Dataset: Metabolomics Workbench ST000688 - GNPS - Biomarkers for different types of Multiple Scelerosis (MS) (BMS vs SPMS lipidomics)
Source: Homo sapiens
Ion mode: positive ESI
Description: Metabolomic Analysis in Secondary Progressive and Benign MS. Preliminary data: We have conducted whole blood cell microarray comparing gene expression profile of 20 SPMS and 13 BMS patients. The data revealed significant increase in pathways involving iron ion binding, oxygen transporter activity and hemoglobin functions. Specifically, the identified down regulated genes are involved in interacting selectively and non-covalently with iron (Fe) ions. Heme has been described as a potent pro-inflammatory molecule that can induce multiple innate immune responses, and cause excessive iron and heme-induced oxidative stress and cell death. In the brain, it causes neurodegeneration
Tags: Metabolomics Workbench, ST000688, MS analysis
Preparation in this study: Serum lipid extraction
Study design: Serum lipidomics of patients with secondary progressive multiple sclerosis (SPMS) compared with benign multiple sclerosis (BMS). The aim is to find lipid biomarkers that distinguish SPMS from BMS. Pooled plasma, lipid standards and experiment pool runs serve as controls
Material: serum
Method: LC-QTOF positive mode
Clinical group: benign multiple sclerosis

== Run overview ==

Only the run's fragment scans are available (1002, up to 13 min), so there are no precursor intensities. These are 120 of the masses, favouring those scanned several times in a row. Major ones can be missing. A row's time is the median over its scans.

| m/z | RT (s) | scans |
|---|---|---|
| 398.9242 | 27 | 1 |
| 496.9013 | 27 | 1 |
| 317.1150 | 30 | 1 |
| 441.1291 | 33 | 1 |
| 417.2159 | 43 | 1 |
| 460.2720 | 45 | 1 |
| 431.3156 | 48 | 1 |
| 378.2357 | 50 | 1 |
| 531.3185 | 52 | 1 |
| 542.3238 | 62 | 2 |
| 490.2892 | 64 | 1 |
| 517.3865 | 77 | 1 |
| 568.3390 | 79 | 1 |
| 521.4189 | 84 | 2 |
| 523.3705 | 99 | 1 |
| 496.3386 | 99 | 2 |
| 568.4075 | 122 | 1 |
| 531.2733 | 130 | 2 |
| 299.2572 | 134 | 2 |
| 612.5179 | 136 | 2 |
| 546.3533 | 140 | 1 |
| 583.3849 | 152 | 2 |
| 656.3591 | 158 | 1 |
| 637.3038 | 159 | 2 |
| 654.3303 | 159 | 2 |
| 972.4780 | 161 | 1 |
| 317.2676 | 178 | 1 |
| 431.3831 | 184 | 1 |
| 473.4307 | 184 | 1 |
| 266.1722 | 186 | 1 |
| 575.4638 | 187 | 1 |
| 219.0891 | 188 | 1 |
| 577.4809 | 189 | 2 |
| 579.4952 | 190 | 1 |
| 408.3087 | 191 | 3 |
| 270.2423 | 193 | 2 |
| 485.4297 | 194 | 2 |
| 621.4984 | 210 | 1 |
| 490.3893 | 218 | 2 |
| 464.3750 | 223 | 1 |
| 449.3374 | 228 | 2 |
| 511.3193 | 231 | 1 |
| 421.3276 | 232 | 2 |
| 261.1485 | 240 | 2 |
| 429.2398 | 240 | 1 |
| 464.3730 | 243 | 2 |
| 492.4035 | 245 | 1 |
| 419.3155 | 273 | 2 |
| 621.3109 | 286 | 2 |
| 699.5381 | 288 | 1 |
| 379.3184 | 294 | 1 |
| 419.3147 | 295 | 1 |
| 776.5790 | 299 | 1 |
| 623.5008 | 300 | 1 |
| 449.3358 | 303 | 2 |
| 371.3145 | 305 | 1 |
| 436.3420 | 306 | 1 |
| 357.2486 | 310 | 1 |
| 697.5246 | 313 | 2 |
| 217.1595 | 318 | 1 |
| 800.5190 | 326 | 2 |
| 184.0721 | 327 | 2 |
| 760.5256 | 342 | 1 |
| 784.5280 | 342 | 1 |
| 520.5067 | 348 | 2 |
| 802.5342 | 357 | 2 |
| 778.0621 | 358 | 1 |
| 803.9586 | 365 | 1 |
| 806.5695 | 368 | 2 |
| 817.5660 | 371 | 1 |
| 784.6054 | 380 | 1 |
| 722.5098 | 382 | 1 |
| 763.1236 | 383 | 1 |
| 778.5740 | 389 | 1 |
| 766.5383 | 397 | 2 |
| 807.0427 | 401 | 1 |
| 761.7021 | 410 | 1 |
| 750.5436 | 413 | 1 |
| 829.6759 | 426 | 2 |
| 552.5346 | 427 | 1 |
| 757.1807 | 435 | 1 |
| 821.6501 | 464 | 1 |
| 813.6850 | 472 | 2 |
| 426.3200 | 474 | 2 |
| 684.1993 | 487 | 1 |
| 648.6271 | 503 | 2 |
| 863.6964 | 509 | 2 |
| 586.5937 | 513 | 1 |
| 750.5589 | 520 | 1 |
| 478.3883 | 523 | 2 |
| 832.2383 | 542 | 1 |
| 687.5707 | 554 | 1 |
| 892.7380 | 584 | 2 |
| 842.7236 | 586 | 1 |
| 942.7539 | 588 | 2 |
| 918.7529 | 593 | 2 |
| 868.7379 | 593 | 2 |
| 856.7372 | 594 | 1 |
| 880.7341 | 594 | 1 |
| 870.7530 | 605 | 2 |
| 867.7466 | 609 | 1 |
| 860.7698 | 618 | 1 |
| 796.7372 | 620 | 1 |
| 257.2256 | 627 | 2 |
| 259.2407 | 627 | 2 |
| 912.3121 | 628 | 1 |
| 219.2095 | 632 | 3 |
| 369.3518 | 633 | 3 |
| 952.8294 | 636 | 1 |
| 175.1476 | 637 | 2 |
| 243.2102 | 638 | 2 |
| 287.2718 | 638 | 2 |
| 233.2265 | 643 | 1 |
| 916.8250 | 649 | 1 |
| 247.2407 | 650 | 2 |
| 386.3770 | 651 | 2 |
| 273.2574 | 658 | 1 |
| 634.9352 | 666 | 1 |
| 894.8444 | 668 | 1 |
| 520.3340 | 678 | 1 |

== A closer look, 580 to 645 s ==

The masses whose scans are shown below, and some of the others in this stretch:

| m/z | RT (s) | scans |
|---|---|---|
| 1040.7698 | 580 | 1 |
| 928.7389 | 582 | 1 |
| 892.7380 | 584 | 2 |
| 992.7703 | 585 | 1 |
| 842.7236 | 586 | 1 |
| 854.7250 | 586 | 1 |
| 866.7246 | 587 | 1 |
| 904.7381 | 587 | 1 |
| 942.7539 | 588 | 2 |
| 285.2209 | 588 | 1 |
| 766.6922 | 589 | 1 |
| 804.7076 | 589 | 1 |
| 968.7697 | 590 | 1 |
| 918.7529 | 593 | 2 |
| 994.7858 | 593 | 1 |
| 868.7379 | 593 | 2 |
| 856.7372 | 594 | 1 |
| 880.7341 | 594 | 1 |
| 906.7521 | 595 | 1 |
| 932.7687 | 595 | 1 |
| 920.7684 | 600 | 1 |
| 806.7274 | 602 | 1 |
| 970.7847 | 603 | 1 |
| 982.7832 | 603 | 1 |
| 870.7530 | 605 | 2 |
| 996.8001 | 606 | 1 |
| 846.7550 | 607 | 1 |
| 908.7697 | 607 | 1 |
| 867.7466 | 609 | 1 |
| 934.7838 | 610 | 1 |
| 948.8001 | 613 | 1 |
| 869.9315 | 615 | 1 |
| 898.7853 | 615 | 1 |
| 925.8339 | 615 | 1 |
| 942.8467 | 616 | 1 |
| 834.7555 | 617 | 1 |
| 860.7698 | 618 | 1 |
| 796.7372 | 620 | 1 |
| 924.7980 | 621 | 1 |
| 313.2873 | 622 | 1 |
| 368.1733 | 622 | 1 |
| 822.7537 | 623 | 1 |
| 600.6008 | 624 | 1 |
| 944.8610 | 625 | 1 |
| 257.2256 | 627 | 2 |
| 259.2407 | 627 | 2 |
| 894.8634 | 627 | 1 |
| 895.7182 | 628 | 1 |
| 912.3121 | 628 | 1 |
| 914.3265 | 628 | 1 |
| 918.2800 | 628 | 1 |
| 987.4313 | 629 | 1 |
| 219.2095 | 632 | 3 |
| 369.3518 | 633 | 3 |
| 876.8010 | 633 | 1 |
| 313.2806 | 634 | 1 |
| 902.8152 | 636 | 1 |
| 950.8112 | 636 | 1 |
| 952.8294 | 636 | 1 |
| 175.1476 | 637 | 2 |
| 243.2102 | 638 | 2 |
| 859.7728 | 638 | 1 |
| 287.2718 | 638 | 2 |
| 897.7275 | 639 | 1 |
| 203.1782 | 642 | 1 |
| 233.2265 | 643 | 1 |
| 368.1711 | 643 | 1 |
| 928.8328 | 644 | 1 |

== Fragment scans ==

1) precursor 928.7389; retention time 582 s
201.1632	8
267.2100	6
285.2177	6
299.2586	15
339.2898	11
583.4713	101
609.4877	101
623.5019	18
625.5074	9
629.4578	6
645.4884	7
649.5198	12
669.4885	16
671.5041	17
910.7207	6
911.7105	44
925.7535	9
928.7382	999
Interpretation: Level 3: TG 57:11 | C60H94O6 | [M+NH4]+.
Peaks: m/z 201.1632 C15H21+; m/z 267.2100 C20H27+; m/z 299.2586 C18H35O3+; m/z 339.2898 C21H39O3+; m/z 583.4713 C38H63O4+; m/z 609.4877 C40H65O4+; m/z 623.5019 C41H67O4+; m/z 629.4578 C42H61O4+; m/z 645.4884 C43H65O4+; m/z 649.5198 C43H69O4+; m/z 669.4885 C45H65O4+; m/z 671.5041 C45H67O4+; m/z 911.7105 C60H95O6+ loss of NH3; m/z 928.7382 precursor

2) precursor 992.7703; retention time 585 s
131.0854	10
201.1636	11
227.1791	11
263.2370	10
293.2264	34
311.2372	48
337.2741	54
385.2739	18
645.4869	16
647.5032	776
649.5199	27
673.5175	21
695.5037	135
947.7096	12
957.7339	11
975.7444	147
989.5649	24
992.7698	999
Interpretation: Lipid: TG 62:14 (C65H98O6, [M+NH4]+).
Peaks: m/z 293.2264 C22H29+; m/z 311.2372 C22H31O+; m/z 337.2741 C21H37O3+; m/z 647.5032 C43H67O4+; m/z 695.5037 C47H67O4+; m/z 975.7444 C65H99O6+ loss of NH3; m/z 992.7698 precursor

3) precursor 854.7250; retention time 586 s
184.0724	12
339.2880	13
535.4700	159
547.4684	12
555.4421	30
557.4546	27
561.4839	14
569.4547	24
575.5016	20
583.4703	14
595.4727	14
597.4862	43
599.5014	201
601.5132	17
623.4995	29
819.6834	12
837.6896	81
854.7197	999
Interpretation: Lipid: TG 51:6 (C54H92O6, [M+NH4]+). Only the total of carbons and double bonds is known.
Peaks: m/z 339.2880 C21H39O3+; m/z 535.4700 C34H63O4+; m/z 547.4684 C35H63O4+; m/z 555.4421 C36H59O4+; m/z 557.4546 C36H61O4+; m/z 561.4839 C36H65O4+; m/z 569.4547 C37H61O4+; m/z 575.5016 C37H67O4+; m/z 583.4703 C38H63O4+; m/z 595.4727 C39H63O4+; m/z 597.4862 C39H65O4+; m/z 599.5014 C39H67O4+; m/z 623.4995 C41H67O4+; m/z 819.6834 C54H91O5+ loss of H2O + NH3; m/z 854.7197 precursor

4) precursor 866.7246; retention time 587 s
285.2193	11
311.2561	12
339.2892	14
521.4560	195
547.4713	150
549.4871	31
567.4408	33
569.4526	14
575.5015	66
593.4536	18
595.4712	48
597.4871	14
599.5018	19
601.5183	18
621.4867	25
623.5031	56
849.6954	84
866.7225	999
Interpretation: [M+NH4]+ of TG 52:7, C55H92O6 (rule-based lipid annotation).
Peaks: m/z 311.2561 C19H35O3+; m/z 339.2892 C21H39O3+; m/z 521.4560 C33H61O4+; m/z 547.4713 C35H63O4+; m/z 549.4871 C35H65O4+; m/z 567.4408 C37H59O4+; m/z 569.4526 C37H61O4+; m/z 575.5015 C37H67O4+; m/z 593.4536 C39H61O4+; m/z 595.4712 C39H63O4+; m/z 597.4871 C39H65O4+; m/z 599.5018 C39H67O4+; m/z 601.5183 C39H69O4+; m/z 621.4867 C41H65O4+; m/z 623.5031 C41H67O4+; m/z 849.6954 C55H93O6+ loss of NH3; m/z 866.7225 precursor

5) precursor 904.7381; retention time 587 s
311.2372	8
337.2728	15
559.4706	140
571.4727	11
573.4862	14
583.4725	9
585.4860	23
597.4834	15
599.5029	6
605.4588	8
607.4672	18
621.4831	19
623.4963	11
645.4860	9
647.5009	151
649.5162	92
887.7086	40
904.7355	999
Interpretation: Likely formula C58H94O6 ([M+NH4]+, ion C58H98NO6+). (p = 0.98). Likely class: Glycerolipids.
Peaks: m/z 311.2372 C22H31O+; m/z 337.2728 C21H37O3+; m/z 559.4706 C36H63O4+; m/z 571.4727 C37H63O4+; m/z 573.4862 C37H65O4+; m/z 583.4725 C38H63O4+; m/z 585.4860 C38H65O4+; m/z 599.5029 C39H67O4+; m/z 605.4588 C40H61O4+; m/z 645.4860 C43H65O4+; m/z 647.5009 C43H67O4+; m/z 649.5162 C43H69O4+; m/z 887.7086 C58H95O6+ loss of NH3; m/z 904.7355 precursor

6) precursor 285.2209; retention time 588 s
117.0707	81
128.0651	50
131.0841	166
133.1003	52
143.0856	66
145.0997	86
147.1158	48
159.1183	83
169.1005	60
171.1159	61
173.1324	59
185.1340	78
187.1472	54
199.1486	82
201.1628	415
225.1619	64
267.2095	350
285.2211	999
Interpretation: A weak lead: FA 20:5, C20H30O2, [M+H-H2O]+. (p = 0.67).
Peaks: m/z 117.0707 C9H9+ loss of C11H20O; m/z 133.1003 C10H13+ loss of C10H16O; m/z 143.0856 C11H11+ loss of C9H18O; m/z 147.1158 C11H15+ loss of C9H14O; m/z 169.1005 C13H13+ loss of C7H16O; m/z 171.1159 C13H15+ loss of C7H14O; m/z 173.1324 C13H17+ loss of C7H12O; m/z 187.1472 C14H19+ loss of C6H10O; m/z 199.1486 C15H19+ loss of C5H10O; m/z 201.1628 C15H21+ loss of C5H8O; m/z 267.2095 C20H27+ loss of H2O; m/z 285.2211 precursor

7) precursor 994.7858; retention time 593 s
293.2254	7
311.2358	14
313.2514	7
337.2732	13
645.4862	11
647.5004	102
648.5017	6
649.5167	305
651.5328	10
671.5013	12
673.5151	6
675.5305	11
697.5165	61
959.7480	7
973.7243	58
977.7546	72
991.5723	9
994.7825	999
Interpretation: [M+NH4]+ of TG 62:13, C65H100O6 (rule-based lipid annotation).
Peaks: m/z 311.2358 C22H31O+; m/z 337.2732 C21H37O3+; m/z 647.5004 C43H67O4+; m/z 649.5167 C43H69O4+; m/z 671.5013 C45H67O4+; m/z 697.5165 C47H69O4+; m/z 977.7546 C65H101O6+ loss of NH3; m/z 994.7825 precursor

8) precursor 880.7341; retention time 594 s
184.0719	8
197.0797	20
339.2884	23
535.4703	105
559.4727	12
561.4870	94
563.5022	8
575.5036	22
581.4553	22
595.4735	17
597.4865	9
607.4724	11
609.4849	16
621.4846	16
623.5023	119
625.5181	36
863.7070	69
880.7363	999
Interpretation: triacylglycerol; TG 53:7; C56H94O6; [M+NH4]+.
Peaks: m/z 197.0797 C10H13O4+; m/z 339.2884 C21H39O3+; m/z 535.4703 C34H63O4+; m/z 559.4727 C36H63O4+; m/z 561.4870 C36H65O4+; m/z 563.5022 C36H67O4+; m/z 575.5036 C37H67O4+; m/z 581.4553 C38H61O4+; m/z 595.4735 C39H63O4+; m/z 597.4865 C39H65O4+; m/z 607.4724 C40H63O4+; m/z 609.4849 C40H65O4+; m/z 621.4846 C41H65O4+; m/z 623.5023 C41H67O4+; m/z 625.5181 C41H69O4+; m/z 863.7070 C56H95O6+ loss of NH3; m/z 880.7363 precursor

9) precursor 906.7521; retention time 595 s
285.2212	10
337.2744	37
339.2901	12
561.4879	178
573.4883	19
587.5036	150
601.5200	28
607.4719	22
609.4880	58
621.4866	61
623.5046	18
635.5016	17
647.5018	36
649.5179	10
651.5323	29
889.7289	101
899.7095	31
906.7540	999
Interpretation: Level 3: TG 55:8 | C58H96O6 | [M+NH4]+.
Peaks: m/z 285.2212 C20H29O+; m/z 337.2744 C21H37O3+; m/z 339.2901 C21H39O3+; m/z 561.4879 C36H65O4+; m/z 573.4883 C37H65O4+; m/z 587.5036 C38H67O4+; m/z 601.5200 C39H69O4+; m/z 607.4719 C40H63O4+; m/z 609.4880 C40H65O4+; m/z 621.4866 C41H65O4+; m/z 623.5046 C41H67O4+; m/z 635.5016 C42H67O4+; m/z 647.5018 C43H67O4+; m/z 649.5179 C43H69O4+; m/z 651.5323 C43H71O4+; m/z 889.7289 C58H97O6+ loss of NH3; m/z 906.7540 precursor

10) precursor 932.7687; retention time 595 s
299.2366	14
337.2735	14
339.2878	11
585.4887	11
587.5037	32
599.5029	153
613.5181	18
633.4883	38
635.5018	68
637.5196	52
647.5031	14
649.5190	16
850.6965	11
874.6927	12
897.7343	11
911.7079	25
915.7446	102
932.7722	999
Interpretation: [M+NH4]+ of TG 57:9, C60H98O6 (rule-based lipid annotation).
Peaks: m/z 299.2366 C21H31O+; m/z 337.2735 C21H37O3+; m/z 339.2878 C21H39O3+; m/z 585.4887 C38H65O4+; m/z 587.5037 C38H67O4+; m/z 599.5029 C39H67O4+; m/z 613.5181 C40H69O4+; m/z 633.4883 C42H65O4+; m/z 635.5018 C42H67O4+; m/z 637.5196 C42H69O4+; m/z 647.5031 C43H67O4+; m/z 649.5190 C43H69O4+; m/z 850.6965 C54H92NO6+ loss of C6H10; m/z 874.6927 C56H92NO6+ loss of C4H10; m/z 897.7343 C60H97O5+ loss of H2O + NH3; m/z 915.7446 C60H99O6+ loss of NH3; m/z 932.7722 precursor

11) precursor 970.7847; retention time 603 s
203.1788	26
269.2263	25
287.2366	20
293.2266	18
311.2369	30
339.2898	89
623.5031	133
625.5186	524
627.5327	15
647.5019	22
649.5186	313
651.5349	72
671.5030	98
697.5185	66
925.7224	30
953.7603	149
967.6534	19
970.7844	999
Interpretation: triacylglycerol; TG 60:11; C63H100O6; [M+NH4]+. Sum composition; the individual chains are not resolved.
Peaks: m/z 203.1788 C15H23+; m/z 269.2263 C20H29+; m/z 311.2369 C22H31O+; m/z 339.2898 C21H39O3+; m/z 623.5031 C41H67O4+; m/z 625.5186 C41H69O4+; m/z 647.5019 C43H67O4+; m/z 649.5186 C43H69O4+; m/z 651.5349 C43H71O4+; m/z 671.5030 C45H67O4+; m/z 697.5185 C47H69O4+; m/z 925.7224 C61H97O6+ loss of C2H7N; m/z 953.7603 C63H101O6+ loss of NH3; m/z 970.7844 precursor

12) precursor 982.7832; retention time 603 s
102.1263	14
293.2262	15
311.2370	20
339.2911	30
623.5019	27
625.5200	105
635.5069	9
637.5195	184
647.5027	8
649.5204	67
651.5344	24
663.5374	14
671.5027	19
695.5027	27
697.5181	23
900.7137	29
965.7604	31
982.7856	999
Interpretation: [M+NH4]+ of TG 61:12, C64H100O6 (rule-based lipid annotation). Only the total of carbons and double bonds is known.
Peaks: m/z 293.2262 C22H29+; m/z 311.2370 C22H31O+; m/z 623.5019 C41H67O4+; m/z 625.5200 C41H69O4+; m/z 637.5195 C42H69O4+; m/z 647.5027 C43H67O4+; m/z 649.5204 C43H69O4+; m/z 651.5344 C43H71O4+; m/z 671.5027 C45H67O4+; m/z 695.5027 C47H67O4+; m/z 697.5181 C47H69O4+; m/z 965.7604 C64H101O6+ loss of NH3; m/z 982.7856 precursor

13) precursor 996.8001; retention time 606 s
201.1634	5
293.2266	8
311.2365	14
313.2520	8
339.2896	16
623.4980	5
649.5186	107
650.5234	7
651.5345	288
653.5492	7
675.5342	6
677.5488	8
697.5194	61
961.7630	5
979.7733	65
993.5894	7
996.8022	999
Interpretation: [M+NH4]+ of TG 62:12, C65H102O6 (rule-based lipid annotation).
Peaks: m/z 311.2365 C22H31O+; m/z 339.2896 C21H39O3+; m/z 649.5186 C43H69O4+; m/z 651.5345 C43H71O4+; m/z 697.5194 C47H69O4+; m/z 979.7733 C65H103O6+ loss of NH3; m/z 996.8022 precursor

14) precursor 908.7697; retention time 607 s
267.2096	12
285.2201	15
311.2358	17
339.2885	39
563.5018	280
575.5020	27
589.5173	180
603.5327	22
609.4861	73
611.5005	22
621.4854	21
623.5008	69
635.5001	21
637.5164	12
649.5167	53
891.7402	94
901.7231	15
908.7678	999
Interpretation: Lipid: TG 55:7 (C58H98O6, [M+NH4]+).
Peaks: m/z 267.2096 C20H27+; m/z 285.2201 C20H29O+; m/z 311.2358 C22H31O+; m/z 339.2885 C21H39O3+; m/z 563.5018 C36H67O4+; m/z 575.5020 C37H67O4+; m/z 589.5173 C38H69O4+; m/z 603.5327 C39H71O4+; m/z 609.4861 C40H65O4+; m/z 611.5005 C40H67O4+; m/z 621.4854 C41H65O4+; m/z 623.5008 C41H67O4+; m/z 635.5001 C42H67O4+; m/z 637.5164 C42H69O4+; m/z 649.5167 C43H69O4+; m/z 891.7402 C58H99O6+ loss of NH3; m/z 908.7678 precursor

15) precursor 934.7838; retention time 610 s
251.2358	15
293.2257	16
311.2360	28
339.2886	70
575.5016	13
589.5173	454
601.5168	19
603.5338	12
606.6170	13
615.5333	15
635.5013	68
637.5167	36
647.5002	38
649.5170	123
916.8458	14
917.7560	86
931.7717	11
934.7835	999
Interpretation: Lipid: TG 57:8 (C60H100O6, [M+NH4]+). Sum composition; the individual chains are not resolved.
Peaks: m/z 311.2360 C22H31O+; m/z 339.2886 C21H39O3+; m/z 589.5173 C38H69O4+; m/z 601.5168 C39H69O4+; m/z 635.5013 C42H67O4+; m/z 637.5167 C42H69O4+; m/z 647.5002 C43H67O4+; m/z 649.5170 C43H69O4+; m/z 917.7560 C60H101O6+ loss of NH3; m/z 934.7835 precursor

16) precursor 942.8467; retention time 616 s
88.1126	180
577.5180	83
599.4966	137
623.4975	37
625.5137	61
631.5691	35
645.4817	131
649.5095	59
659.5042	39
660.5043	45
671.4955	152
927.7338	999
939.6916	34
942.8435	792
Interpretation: The ion is C60H112NO6+. This scan alone may not settle the call.

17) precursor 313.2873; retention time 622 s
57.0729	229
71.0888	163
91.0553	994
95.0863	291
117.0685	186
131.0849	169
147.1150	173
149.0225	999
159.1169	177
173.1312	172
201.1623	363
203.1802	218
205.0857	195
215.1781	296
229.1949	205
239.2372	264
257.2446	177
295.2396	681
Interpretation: Fragments with one fitting formula: 159.1169 C12H15+, 131.0849 C10H11+, 95.0863 C7H11+.

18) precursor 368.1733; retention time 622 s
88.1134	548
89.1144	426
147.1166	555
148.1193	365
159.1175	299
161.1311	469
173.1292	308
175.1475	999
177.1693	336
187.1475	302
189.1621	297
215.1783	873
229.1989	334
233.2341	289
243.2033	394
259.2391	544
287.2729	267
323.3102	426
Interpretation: Fragments with one fitting formula: 159.1175 C12H15+, 147.1166 C11H15+.

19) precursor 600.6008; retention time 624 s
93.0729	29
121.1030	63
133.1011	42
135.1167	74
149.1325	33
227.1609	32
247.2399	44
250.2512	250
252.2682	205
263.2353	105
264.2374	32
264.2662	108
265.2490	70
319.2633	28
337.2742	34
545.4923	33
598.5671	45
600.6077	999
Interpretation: Fragments with one fitting formula: 149.1325 C11H17+, 135.1167 C10H15+, 133.1011 C10H13+.

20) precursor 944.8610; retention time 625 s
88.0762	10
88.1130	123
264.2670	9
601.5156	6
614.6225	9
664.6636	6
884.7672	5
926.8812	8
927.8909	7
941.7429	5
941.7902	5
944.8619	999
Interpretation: Tentative composition C60H114NO6+. (p = 0.85).
Peaks: m/z 264.2670 C18H34N+; m/z 601.5156 C39H69O4+; m/z 614.6225 C42H80NO+; m/z 664.6636 C43H86NO3+; m/z 944.8619 precursor

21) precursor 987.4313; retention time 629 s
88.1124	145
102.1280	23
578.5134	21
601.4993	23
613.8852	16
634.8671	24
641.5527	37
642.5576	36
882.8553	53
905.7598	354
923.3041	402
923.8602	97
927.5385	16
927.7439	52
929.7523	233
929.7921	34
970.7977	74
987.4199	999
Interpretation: Fragments with one fitting formula: 102.1280 C6H16N+, 88.1124 C5H14N+.

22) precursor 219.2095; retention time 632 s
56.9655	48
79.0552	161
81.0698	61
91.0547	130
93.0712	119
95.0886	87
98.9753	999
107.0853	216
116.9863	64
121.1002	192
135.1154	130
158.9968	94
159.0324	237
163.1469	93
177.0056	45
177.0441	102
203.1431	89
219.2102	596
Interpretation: Tentative composition C16H27+. This spectrum alone may not be enough to confirm it.

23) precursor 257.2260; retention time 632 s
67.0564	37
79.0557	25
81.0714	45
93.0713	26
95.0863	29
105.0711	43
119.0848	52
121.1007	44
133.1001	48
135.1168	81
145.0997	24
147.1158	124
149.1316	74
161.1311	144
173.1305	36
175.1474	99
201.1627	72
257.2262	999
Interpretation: The ion is C19H29+. (p = 1.00). Likely class: Steroids and steroid derivatives.
Ranked candidates: Androstane-3,17-diol, CC12CCC3C(CCC4CC(O)CCC43C)C1CCC2O as [M+H-2H2O]+, p=0.17; CC12CCCC1C1CC=C3CC(O)CCC3(C)C1CC2 as [M+H-H2O]+, p=0.09; CC12CCCC=C1CCC1C2CCC2(C)C(O)CCC12 as [M+H-H2O]+, p=0.09; none of these, p=0.65
Peaks: m/z 95.0863 C7H11+ loss of C12H18; m/z 119.0848 C9H11+ loss of C10H18; m/z 121.1007 C9H13+ loss of C10H16; m/z 133.1001 C10H13+ loss of C9H16; m/z 135.1168 C10H15+ loss of C9H14; m/z 147.1158 C11H15+ loss of C8H14; m/z 149.1316 C11H17+ loss of C8H12; m/z 175.1474 C13H19+ loss of C6H10; m/z 201.1627 C15H21+ loss of C4H8; m/z 257.2262 precursor

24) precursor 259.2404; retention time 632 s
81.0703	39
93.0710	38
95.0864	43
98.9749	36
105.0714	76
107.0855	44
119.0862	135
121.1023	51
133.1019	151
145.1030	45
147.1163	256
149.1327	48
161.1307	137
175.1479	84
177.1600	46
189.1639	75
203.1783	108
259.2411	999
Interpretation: The ion is C19H31+. (p = 0.95).
Peaks: m/z 81.0703 C6H9+ loss of C13H22; m/z 95.0864 C7H11+ loss of C12H20; m/z 107.0855 C8H11+ loss of C11H20; m/z 119.0862 C9H11+ loss of C10H20; m/z 133.1019 C10H13+ loss of C9H18; m/z 147.1163 C11H15+ loss of C8H16; m/z 149.1327 C11H17+ loss of C8H14; m/z 175.1479 C13H19+ loss of C6H12; m/z 189.1639 C14H21+ loss of C5H10; m/z 203.1783 C15H23+ loss of C4H8; m/z 259.2411 precursor

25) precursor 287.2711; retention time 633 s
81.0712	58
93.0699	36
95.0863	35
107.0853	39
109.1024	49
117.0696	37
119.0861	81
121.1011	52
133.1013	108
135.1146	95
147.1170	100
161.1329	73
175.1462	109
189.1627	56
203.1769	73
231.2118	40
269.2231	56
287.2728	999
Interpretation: The ion is C21H35+. (p = 0.99).
Peaks: m/z 93.0699 C7H9+ loss of C14H26; m/z 95.0863 C7H11+ loss of C14H24; m/z 107.0853 C8H11+ loss of C13H24; m/z 117.0696 C9H9+ loss of C12H26; m/z 119.0861 C9H11+ loss of C12H24; m/z 121.1011 C9H13+ loss of C12H22; m/z 133.1013 C10H13+ loss of C11H22; m/z 147.1170 C11H15+ loss of C10H20; m/z 161.1329 C12H17+ loss of C9H18; m/z 189.1627 C14H21+ loss of C7H14; m/z 231.2118 C17H27+ loss of C4H8; m/z 287.2728 precursor

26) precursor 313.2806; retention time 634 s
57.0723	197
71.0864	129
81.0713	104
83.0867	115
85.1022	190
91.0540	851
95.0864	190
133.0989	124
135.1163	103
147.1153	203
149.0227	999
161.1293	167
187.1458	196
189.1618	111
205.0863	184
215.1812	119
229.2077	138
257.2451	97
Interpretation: Fragments with one fitting formula: 95.0864 C7H11+, 91.0540 C7H7+, 71.0864 C5H11+. Often a marker: 91.0540 (benzyl or tropylium); isomers are possible.

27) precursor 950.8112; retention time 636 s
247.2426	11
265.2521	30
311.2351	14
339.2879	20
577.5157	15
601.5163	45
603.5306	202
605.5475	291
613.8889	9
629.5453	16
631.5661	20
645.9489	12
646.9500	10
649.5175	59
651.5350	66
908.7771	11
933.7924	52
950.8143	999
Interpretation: Level 3: TG 58:7 | C61H104O6 | [M+NH4]+. Sum composition; the individual chains are not resolved.
Peaks: m/z 265.2521 C18H33O+; m/z 311.2351 C22H31O+; m/z 339.2879 C21H39O3+; m/z 577.5157 C37H69O4+; m/z 601.5163 C39H69O4+; m/z 603.5306 C39H71O4+; m/z 605.5475 C39H73O4+; m/z 631.5661 C41H75O4+; m/z 649.5175 C43H69O4+; m/z 651.5350 C43H71O4+; m/z 933.7924 C61H105O6+ loss of NH3; m/z 950.8143 precursor

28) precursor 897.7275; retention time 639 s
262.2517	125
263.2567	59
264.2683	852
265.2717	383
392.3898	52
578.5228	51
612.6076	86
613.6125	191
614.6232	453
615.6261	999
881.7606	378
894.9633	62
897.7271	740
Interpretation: Tentative composition C55H102KO6+. This ion alone may not settle the call.

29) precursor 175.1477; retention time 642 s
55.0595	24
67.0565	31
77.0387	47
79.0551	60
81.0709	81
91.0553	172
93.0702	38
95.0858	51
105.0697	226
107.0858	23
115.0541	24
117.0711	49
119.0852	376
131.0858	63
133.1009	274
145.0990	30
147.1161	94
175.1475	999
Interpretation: The ion is C13H19+. (p = 1.00).
Peaks: m/z 77.0387 C6H5+ loss of C7H14; m/z 79.0551 C6H7+ loss of C7H12; m/z 81.0709 C6H9+ loss of C7H10; m/z 93.0702 C7H9+ loss of C6H10; m/z 95.0858 C7H11+ loss of C6H8; m/z 105.0697 C8H9+ loss of C5H10; m/z 107.0858 C8H11+ loss of C5H8; m/z 119.0852 C9H11+ loss of C4H8; m/z 131.0858 C10H11+ loss of C3H8; m/z 133.1009 C10H13+ loss of C3H6; m/z 147.1161 C11H15+ loss of C2H4; m/z 175.1475 precursor

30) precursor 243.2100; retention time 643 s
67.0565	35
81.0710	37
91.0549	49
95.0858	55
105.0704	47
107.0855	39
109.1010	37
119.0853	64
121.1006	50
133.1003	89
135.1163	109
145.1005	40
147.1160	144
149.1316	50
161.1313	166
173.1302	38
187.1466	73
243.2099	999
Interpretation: The ion is C18H27+. (p = 1.00).
Peaks: m/z 91.0549 C7H7+ loss of C11H20; m/z 95.0858 C7H11+ loss of C11H16; m/z 105.0704 C8H9+ loss of C10H18; m/z 107.0855 C8H11+ loss of C10H16; m/z 109.1010 C8H13+ loss of C10H14; m/z 119.0853 C9H11+ loss of C9H16; m/z 121.1006 C9H13+ loss of C9H14; m/z 133.1003 C10H13+ loss of C8H14; m/z 135.1163 C10H15+ loss of C8H12; m/z 145.1005 C11H13+ loss of C7H14; m/z 147.1160 C11H15+ loss of C7H12; m/z 149.1316 C11H17+ loss of C7H10; m/z 243.2099 precursor

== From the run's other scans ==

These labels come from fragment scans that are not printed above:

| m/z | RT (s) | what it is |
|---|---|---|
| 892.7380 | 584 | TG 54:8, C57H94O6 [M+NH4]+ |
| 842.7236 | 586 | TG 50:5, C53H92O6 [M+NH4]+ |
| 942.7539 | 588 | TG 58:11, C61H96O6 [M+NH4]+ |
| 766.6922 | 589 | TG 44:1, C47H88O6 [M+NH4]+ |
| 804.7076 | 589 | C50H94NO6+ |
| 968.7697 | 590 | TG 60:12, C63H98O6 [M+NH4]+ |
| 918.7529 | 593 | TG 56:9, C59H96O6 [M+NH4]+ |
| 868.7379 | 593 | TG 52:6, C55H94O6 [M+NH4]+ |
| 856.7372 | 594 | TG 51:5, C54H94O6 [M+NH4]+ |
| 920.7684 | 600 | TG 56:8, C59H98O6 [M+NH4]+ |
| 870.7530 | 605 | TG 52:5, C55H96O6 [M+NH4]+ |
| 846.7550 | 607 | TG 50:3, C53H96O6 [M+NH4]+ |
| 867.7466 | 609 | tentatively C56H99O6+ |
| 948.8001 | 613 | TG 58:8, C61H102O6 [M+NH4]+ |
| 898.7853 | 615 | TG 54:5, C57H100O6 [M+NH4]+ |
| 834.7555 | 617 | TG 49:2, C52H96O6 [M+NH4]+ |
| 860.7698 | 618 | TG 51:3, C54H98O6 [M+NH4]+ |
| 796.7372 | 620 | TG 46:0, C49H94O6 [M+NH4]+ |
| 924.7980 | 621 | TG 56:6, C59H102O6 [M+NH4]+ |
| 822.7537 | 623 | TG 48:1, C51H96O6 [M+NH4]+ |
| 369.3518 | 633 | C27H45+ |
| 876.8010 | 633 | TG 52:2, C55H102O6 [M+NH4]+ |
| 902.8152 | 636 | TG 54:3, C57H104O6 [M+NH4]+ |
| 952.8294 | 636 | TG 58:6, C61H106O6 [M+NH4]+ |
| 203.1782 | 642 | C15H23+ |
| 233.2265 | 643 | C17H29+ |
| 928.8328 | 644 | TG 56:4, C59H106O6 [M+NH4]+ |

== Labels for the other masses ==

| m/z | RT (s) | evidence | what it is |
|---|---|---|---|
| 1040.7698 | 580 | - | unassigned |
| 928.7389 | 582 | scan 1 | TG 57:11, C60H94O6 [M+NH4]+ |
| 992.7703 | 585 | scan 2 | TG 62:14, C65H98O6 [M+NH4]+ |
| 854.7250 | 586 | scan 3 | TG 51:6, C54H92O6 [M+NH4]+ |
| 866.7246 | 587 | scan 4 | TG 52:7, C55H92O6 [M+NH4]+ |
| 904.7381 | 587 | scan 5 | probably C58H94O6 [M+NH4]+ |
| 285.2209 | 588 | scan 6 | tentatively FA 20:5, C20H30O2 [M+H-H2O]+ |
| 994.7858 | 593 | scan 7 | TG 62:13, C65H100O6 [M+NH4]+ |
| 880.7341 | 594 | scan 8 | TG 53:7, C56H94O6 [M+NH4]+ |
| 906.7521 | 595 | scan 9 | TG 55:8, C58H96O6 [M+NH4]+ |
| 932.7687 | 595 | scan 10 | TG 57:9, C60H98O6 [M+NH4]+ |
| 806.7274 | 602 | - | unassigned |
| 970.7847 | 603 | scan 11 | TG 60:11, C63H100O6 [M+NH4]+ |
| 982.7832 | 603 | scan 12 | TG 61:12, C64H100O6 [M+NH4]+ |
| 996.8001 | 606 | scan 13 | TG 62:12, C65H102O6 [M+NH4]+ |
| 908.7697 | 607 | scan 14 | TG 55:7, C58H98O6 [M+NH4]+ |
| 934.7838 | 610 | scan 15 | TG 57:8, C60H100O6 [M+NH4]+ |
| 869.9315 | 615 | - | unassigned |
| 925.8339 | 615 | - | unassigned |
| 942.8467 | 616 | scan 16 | probably C60H112NO6+ |
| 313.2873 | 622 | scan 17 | unassigned |
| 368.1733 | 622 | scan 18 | unassigned |
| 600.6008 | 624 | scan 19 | unassigned |
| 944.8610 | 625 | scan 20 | tentatively C60H114NO6+ |
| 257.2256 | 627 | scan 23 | C19H29+ |
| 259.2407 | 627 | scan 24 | C19H31+ |
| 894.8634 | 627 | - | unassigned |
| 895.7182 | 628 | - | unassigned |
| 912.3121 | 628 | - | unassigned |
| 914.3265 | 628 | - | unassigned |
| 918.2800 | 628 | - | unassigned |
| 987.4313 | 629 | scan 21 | unassigned |
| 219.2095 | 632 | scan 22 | tentatively C16H27+ |
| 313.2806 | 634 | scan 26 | unassigned |
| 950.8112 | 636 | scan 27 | TG 58:7, C61H104O6 [M+NH4]+ |
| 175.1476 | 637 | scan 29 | C13H19+ |
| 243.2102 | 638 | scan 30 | C18H27+ |
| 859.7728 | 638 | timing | probably [M+H]+ of the molecule that gives 876.8010 (TG 52:2) |
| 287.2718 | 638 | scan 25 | C21H35+ |
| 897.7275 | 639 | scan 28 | tentatively C55H102KO6+ |
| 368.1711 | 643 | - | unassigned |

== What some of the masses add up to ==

- At 633 s, 2 masses probably come from one molecule, TG 52:2 (C55H102O6): 876.8010 [M+NH4]+ and 859.7728 [M+H]+.